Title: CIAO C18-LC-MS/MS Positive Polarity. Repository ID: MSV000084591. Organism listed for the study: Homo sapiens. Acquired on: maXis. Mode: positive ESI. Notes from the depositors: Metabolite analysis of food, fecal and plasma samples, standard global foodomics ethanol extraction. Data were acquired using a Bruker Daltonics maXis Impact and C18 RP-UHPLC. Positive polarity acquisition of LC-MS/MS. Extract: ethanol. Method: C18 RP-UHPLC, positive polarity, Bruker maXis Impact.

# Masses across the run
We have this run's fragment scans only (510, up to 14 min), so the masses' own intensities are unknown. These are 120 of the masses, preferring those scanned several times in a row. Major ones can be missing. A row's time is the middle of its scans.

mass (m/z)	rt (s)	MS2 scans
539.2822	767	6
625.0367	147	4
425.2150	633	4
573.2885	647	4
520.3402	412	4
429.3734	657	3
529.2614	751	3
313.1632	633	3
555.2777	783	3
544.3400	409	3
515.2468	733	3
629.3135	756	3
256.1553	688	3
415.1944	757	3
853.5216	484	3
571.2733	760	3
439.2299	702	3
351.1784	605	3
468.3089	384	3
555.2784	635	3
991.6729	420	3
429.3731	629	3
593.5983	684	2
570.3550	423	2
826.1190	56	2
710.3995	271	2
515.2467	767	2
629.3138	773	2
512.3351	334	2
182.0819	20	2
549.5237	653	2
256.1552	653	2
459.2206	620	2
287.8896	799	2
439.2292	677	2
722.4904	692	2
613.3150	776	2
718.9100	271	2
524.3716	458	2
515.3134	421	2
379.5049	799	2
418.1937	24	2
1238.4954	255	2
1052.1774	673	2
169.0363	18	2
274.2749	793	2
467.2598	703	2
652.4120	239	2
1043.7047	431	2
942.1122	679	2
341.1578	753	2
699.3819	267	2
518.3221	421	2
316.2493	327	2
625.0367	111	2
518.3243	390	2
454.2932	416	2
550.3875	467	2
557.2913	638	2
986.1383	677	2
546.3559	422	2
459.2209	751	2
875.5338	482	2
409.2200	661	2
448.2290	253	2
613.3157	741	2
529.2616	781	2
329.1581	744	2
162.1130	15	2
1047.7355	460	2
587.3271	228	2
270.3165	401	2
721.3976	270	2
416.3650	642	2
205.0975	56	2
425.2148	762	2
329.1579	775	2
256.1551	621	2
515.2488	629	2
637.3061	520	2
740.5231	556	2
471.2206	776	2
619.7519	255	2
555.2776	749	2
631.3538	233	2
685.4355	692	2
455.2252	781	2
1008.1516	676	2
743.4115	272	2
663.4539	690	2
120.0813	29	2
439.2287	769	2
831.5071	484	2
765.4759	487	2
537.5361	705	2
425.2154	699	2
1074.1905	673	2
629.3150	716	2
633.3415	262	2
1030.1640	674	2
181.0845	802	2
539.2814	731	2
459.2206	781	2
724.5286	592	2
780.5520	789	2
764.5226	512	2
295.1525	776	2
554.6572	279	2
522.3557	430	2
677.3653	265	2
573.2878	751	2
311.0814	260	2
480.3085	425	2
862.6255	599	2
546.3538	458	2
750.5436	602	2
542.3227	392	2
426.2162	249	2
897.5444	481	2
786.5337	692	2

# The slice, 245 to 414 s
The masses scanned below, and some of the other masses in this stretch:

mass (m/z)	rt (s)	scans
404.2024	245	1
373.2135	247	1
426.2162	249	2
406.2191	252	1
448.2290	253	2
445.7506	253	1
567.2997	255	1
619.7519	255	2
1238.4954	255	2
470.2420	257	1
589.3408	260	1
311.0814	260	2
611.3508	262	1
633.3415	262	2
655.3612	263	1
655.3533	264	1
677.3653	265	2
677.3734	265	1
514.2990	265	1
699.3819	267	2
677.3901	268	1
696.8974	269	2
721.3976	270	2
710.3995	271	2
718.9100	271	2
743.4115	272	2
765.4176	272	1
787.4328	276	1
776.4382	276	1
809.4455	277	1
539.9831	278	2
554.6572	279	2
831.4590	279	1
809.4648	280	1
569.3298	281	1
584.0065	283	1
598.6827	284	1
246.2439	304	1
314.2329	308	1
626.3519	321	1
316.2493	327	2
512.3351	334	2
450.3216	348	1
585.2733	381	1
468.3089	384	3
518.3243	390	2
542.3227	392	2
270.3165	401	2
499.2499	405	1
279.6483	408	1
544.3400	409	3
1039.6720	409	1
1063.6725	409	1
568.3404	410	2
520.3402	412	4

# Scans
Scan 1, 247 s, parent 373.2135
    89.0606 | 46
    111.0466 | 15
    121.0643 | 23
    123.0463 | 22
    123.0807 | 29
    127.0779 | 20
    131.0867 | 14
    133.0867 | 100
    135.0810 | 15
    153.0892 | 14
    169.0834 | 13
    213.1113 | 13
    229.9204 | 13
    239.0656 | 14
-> By mass alone: 135.0810 C9H11O+, 133.0867 C6H13O3+, 131.0867 C10H11+, 89.0606 C4H9O2+.

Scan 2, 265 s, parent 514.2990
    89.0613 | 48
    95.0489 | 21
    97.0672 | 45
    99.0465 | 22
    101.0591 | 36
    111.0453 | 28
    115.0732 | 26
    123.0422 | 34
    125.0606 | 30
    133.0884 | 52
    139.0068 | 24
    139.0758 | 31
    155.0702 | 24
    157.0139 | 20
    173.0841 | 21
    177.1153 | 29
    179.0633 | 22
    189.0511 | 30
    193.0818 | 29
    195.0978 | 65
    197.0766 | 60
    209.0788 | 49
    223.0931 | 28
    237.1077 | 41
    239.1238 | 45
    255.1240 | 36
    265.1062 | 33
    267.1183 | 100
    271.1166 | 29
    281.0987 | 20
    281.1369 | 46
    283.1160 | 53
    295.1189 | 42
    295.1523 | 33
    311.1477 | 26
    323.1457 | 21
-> By mass alone: 125.0606 C7H9O2+, 111.0453 C6H7O2+.

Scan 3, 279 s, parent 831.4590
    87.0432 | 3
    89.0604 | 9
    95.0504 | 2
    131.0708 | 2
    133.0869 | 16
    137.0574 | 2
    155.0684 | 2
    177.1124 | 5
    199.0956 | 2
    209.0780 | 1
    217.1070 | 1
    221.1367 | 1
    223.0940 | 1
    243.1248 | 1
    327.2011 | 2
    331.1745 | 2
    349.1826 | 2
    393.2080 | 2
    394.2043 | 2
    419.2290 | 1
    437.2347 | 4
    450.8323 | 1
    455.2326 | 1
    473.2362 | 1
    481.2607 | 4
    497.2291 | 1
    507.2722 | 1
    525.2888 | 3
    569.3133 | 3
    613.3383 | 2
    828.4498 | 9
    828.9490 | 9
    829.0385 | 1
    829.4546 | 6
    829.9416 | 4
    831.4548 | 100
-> By mass alone: 133.0869 C6H13O3+, 131.0708 C6H11O3+, 89.0604 C4H9O2+.

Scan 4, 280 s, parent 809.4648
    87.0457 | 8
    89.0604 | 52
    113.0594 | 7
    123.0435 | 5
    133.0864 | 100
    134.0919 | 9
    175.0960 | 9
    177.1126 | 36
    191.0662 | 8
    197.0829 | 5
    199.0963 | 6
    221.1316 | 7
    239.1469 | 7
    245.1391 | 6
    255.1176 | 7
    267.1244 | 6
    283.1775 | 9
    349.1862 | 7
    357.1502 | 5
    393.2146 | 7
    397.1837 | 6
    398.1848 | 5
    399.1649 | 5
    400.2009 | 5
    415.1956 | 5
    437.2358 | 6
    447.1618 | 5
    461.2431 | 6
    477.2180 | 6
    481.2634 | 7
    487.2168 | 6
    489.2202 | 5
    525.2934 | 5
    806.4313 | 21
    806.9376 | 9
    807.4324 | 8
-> By mass alone: 133.0864 C6H13O3+, 89.0604 C4H9O2+.

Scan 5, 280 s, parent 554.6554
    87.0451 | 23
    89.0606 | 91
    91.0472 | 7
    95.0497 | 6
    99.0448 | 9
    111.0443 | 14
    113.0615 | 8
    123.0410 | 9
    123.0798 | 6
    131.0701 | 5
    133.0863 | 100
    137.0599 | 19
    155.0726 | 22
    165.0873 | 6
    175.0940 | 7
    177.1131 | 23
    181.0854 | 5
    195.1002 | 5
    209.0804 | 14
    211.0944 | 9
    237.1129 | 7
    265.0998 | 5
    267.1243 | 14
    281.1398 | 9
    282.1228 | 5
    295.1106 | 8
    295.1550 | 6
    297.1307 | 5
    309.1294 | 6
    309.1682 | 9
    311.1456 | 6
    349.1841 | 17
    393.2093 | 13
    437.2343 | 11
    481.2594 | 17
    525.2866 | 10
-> By mass alone: 99.0448 C5H7O2+, 95.0497 C6H7O+, 89.0606 C4H9O2+, 87.0451 C4H7O2+.

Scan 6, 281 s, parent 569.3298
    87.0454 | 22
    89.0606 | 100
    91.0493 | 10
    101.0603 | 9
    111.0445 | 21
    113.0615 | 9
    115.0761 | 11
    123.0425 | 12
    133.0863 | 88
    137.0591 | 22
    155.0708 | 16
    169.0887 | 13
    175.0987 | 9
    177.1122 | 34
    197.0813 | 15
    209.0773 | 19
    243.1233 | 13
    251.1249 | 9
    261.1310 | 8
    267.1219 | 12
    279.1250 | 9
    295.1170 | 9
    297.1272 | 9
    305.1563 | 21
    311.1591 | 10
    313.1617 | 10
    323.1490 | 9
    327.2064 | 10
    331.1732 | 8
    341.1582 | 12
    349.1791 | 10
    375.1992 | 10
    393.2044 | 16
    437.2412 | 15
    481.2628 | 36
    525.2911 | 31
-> Ion formula probably C30H49O10+. A better scan would help confirm this. Estimated probability 0.73.
Peak formulas, by exact mass:
  87.0454: C4H7O2+
  89.0606: C4H9O2+
  101.0603: C5H9O2+
  111.0445: C6H7O2+
  115.0761: C6H11O2+
  133.0863: C6H13O3+
  155.0708: C8H11O3+
  243.1233: C12H19O5+
  279.1250: C15H19O5+
  305.1563: C21H21O2+
  437.2412: C20H37O10+
  481.2628: C29H37O6+

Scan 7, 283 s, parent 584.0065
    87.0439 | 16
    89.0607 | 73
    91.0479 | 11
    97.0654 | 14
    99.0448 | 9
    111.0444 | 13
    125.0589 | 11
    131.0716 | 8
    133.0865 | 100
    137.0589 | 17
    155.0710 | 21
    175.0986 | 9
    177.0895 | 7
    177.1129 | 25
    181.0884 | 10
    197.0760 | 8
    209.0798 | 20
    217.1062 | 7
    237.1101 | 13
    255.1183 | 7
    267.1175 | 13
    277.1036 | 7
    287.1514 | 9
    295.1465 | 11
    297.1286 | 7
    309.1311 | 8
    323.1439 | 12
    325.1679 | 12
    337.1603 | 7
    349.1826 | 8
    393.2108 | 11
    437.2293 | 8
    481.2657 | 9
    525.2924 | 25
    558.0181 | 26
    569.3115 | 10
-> By mass alone: 155.0710 C8H11O3+, 133.0865 C6H13O3+, 131.0716 C6H11O3+, 111.0444 C6H7O2+, 99.0448 C5H7O2+, 97.0654 C6H9O+, 89.0607 C4H9O2+.

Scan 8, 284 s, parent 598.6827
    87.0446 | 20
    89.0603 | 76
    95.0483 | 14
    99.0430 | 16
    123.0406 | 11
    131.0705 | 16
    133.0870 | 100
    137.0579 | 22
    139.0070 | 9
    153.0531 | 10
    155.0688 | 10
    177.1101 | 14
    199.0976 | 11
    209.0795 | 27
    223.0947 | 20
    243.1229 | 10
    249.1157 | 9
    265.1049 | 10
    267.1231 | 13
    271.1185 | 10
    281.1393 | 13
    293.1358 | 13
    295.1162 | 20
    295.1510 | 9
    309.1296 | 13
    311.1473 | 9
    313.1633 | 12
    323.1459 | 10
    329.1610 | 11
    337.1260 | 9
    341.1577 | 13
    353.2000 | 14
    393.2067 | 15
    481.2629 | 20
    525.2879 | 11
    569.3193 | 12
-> By mass alone: 133.0870 C6H13O3+, 89.0603 C4H9O2+, 87.0446 C4H7O2+.

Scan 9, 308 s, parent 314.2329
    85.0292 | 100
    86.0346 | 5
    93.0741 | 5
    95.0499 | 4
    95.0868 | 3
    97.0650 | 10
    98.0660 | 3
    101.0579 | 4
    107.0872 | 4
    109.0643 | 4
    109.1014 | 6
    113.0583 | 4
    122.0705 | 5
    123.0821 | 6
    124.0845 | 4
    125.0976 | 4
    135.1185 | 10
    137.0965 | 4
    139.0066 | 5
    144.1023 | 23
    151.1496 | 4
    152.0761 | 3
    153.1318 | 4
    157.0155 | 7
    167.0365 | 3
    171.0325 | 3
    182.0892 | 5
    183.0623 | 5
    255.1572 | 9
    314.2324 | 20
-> Composition C17H32NO4+; not identified further. A better scan would help confirm this. Estimated probability 0.98.
Peak formulas, by exact mass:
  85.0292: C4H5O2+
  95.0499: C6H7O+
  97.0650: C6H9O+
  109.1014: C8H13+
  135.1185: C10H15+
  144.1023: C7H14NO2+
  314.2324: C17H32NO4+ precursor

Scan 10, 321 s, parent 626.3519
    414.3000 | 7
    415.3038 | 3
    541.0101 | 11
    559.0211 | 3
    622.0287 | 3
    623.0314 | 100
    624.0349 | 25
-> Ion formula probably C32H52NO11+. A better scan would help confirm this. Much of the strong signal is not assigned to this ion.

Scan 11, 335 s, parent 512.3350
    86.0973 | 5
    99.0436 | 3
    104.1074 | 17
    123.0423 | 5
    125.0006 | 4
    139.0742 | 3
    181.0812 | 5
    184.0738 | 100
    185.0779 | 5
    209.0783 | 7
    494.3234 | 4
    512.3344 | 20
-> A weak lead: LPC 16:0;O, C24H50NO8P, [M+H]+. Estimated probability 0.92.
Peak formulas, by exact mass:
  86.0973: C5H12N+
  104.1074: C5H14NO+
  125.0006: C2H6O4P+
  184.0738: C5H15NO4P+
  512.3344: C24H51NO8P+ precursor

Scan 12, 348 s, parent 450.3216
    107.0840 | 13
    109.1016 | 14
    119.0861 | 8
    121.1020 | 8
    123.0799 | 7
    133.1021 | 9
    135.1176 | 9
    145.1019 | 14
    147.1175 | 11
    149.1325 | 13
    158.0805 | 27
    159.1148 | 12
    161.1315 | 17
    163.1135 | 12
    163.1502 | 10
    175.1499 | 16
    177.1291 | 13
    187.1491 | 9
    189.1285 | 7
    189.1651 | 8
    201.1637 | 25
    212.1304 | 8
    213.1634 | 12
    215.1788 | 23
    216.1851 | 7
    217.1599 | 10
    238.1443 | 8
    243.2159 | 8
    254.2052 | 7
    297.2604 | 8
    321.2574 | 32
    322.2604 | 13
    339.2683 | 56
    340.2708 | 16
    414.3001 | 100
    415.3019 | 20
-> Composition C26H44NO5+; not identified further. A better scan would help confirm this.

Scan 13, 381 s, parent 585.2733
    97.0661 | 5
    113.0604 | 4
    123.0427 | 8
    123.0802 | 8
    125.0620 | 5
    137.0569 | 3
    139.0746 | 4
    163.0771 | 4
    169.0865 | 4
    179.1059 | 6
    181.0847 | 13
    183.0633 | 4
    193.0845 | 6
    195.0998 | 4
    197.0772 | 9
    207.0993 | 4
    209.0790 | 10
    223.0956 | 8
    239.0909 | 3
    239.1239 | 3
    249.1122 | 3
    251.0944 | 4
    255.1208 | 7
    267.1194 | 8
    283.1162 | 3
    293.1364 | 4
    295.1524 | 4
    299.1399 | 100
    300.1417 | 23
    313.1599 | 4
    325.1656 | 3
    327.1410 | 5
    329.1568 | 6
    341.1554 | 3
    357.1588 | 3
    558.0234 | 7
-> No annotation.

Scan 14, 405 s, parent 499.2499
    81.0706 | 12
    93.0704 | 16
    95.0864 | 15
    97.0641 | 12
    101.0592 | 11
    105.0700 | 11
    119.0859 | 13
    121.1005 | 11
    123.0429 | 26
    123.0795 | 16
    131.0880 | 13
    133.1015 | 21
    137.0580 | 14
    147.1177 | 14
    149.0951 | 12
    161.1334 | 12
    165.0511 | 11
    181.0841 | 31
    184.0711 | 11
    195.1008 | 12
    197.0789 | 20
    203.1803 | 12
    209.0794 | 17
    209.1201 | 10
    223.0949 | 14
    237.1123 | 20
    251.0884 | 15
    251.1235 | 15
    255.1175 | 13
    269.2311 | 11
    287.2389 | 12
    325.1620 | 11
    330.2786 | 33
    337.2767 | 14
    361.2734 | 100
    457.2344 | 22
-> By mass alone: 161.1334 C12H17+, 147.1177 C11H15+, 133.1015 C10H13+, 119.0859 C9H11+, 105.0700 C8H9+, 95.0864 C7H11+, 93.0704 C7H9+, 81.0706 C6H9+.

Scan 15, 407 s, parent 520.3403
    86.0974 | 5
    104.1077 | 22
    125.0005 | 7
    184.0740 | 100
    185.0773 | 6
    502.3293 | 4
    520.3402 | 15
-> Fragments are those of a lysophosphatidylcholine. Mass fits LPC 18:2, C26H50NO7P, as [M+H]+.
Peak formulas, by exact mass:
  86.0974: C5H12N+
  104.1077: C5H14NO+
  125.0005: C2H6O4P+
  184.0740: C5H15NO4P+
  520.3402: C26H51NO7P+ precursor

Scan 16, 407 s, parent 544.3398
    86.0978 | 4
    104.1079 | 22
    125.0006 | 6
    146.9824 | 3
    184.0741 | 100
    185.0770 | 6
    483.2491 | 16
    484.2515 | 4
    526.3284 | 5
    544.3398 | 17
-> Probably LPC 20:4, C28H50NO7P, as [M+H]+. Estimated probability 0.73.
Peak formulas, by exact mass:
  104.1079: C5H14NO+
  125.0006: C2H6O4P+
  184.0741: C5H15NO4P+
  544.3398: C28H51NO7P+ precursor

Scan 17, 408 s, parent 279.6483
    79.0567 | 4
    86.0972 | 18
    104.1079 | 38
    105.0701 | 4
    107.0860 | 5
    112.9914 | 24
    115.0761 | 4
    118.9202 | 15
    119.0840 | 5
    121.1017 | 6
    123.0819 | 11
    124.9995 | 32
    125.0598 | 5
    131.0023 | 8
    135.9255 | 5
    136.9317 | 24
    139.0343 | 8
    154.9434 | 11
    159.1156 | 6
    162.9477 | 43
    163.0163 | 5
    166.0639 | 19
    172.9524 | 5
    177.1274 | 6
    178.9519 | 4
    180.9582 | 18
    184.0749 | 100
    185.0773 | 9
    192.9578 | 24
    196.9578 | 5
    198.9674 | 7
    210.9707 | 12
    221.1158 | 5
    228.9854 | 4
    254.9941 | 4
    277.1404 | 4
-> No annotation.

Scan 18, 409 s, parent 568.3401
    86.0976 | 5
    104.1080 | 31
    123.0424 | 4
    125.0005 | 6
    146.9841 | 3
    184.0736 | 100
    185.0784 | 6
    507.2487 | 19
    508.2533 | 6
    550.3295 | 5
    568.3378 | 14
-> Probably LPC 22:6, C30H50NO7P, as [M+H]+. Estimated probability 0.81.
Peak formulas, by exact mass:
  86.0976: C5H12N+
  104.1080: C5H14NO+
  125.0005: C2H6O4P+
  184.0736: C5H15NO4P+
  568.3378: C30H51NO7P+ precursor

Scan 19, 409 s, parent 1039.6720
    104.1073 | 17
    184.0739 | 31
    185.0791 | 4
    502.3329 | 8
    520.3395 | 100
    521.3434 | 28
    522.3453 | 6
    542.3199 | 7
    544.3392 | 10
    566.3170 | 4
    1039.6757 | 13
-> Comes out with scan 15, and the two masses fit one molecule, C26H50NO7P, as [M+H]+ there and [2M+H]+ here. That would make the ion C52H101N2O14P2+.

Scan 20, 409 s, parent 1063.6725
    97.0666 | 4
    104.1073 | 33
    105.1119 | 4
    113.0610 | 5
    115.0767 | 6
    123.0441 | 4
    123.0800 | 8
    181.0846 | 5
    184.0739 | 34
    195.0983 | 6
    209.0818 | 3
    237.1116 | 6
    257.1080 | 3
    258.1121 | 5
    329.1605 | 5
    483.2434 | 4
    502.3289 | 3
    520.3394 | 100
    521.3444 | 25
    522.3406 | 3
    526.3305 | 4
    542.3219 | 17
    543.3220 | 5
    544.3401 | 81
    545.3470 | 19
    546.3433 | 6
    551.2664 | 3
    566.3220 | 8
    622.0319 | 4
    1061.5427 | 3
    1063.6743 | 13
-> By mass alone: 115.0767 C6H11O2+, 104.1073 C5H14NO+.

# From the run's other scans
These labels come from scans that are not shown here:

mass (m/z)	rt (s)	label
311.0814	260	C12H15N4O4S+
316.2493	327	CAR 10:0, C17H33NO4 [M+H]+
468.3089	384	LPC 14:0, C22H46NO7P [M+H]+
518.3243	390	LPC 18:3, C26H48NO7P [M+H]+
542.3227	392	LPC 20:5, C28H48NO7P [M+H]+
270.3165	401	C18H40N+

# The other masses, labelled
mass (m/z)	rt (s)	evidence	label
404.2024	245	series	probably an ethoxylated polymer, one of a series with steps of C2H4O
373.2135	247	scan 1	unknown
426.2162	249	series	probably an ethoxylated polymer, one of a series with steps of C2H4O
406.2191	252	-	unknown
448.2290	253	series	probably an ethoxylated polymer, one of a series with steps of C2H4O
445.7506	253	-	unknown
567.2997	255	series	probably an ethoxylated polymer, one of a series with steps of C2H4O
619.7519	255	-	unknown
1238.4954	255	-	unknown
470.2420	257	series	probably an ethoxylated polymer, one of a series with steps of C2H4O
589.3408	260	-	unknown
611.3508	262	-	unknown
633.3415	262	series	probably an ethoxylated polymer, one of a series with steps of C2H4O
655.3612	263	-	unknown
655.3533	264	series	probably an ethoxylated polymer, one of a series with steps of C2H4O
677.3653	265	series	probably an ethoxylated polymer, one of a series with steps of C2H4O
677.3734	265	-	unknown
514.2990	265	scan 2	unknown
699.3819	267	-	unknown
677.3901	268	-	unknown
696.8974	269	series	probably an ethoxylated polymer, one of a series with steps of C2H4O
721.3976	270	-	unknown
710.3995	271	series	probably an ethoxylated polymer, one of a series with steps of C2H4O
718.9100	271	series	probably an ethoxylated polymer, one of a series with steps of C2H4O
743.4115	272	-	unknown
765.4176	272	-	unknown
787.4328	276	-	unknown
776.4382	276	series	probably an ethoxylated polymer, one of a series with steps of C2H4O
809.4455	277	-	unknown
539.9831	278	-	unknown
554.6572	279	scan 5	unknown
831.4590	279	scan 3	unknown
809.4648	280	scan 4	unknown
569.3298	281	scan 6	tentatively C30H49O10+
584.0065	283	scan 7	unknown
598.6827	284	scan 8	unknown
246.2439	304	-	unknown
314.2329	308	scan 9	probably C17H32NO4+
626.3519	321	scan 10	tentatively C32H52NO11+ (the spectrum may be mixed)
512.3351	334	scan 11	tentatively LPC 16:0;O, C24H50NO8P [M+H]+
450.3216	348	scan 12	probably C26H44NO5+
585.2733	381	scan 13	unknown
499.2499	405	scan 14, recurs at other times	unknown (perhaps background, or a peak's tail)
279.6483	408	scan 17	unknown
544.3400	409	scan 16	likely LPC 20:4, C28H50NO7P [M+H]+
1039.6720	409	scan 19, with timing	probably [2M+H]+ of the molecule that gives 520.3402 (LPC 18:2)
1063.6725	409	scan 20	unknown
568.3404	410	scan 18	likely LPC 22:6, C30H50NO7P [M+H]+
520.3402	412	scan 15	LPC 18:2, C26H50NO7P [M+H]+

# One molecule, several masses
- At 412 s, 2 masses probably come from one molecule, LPC 18:2 (C26H50NO7P): 520.3402 [M+H]+ and 1039.6720 [2M+H]+.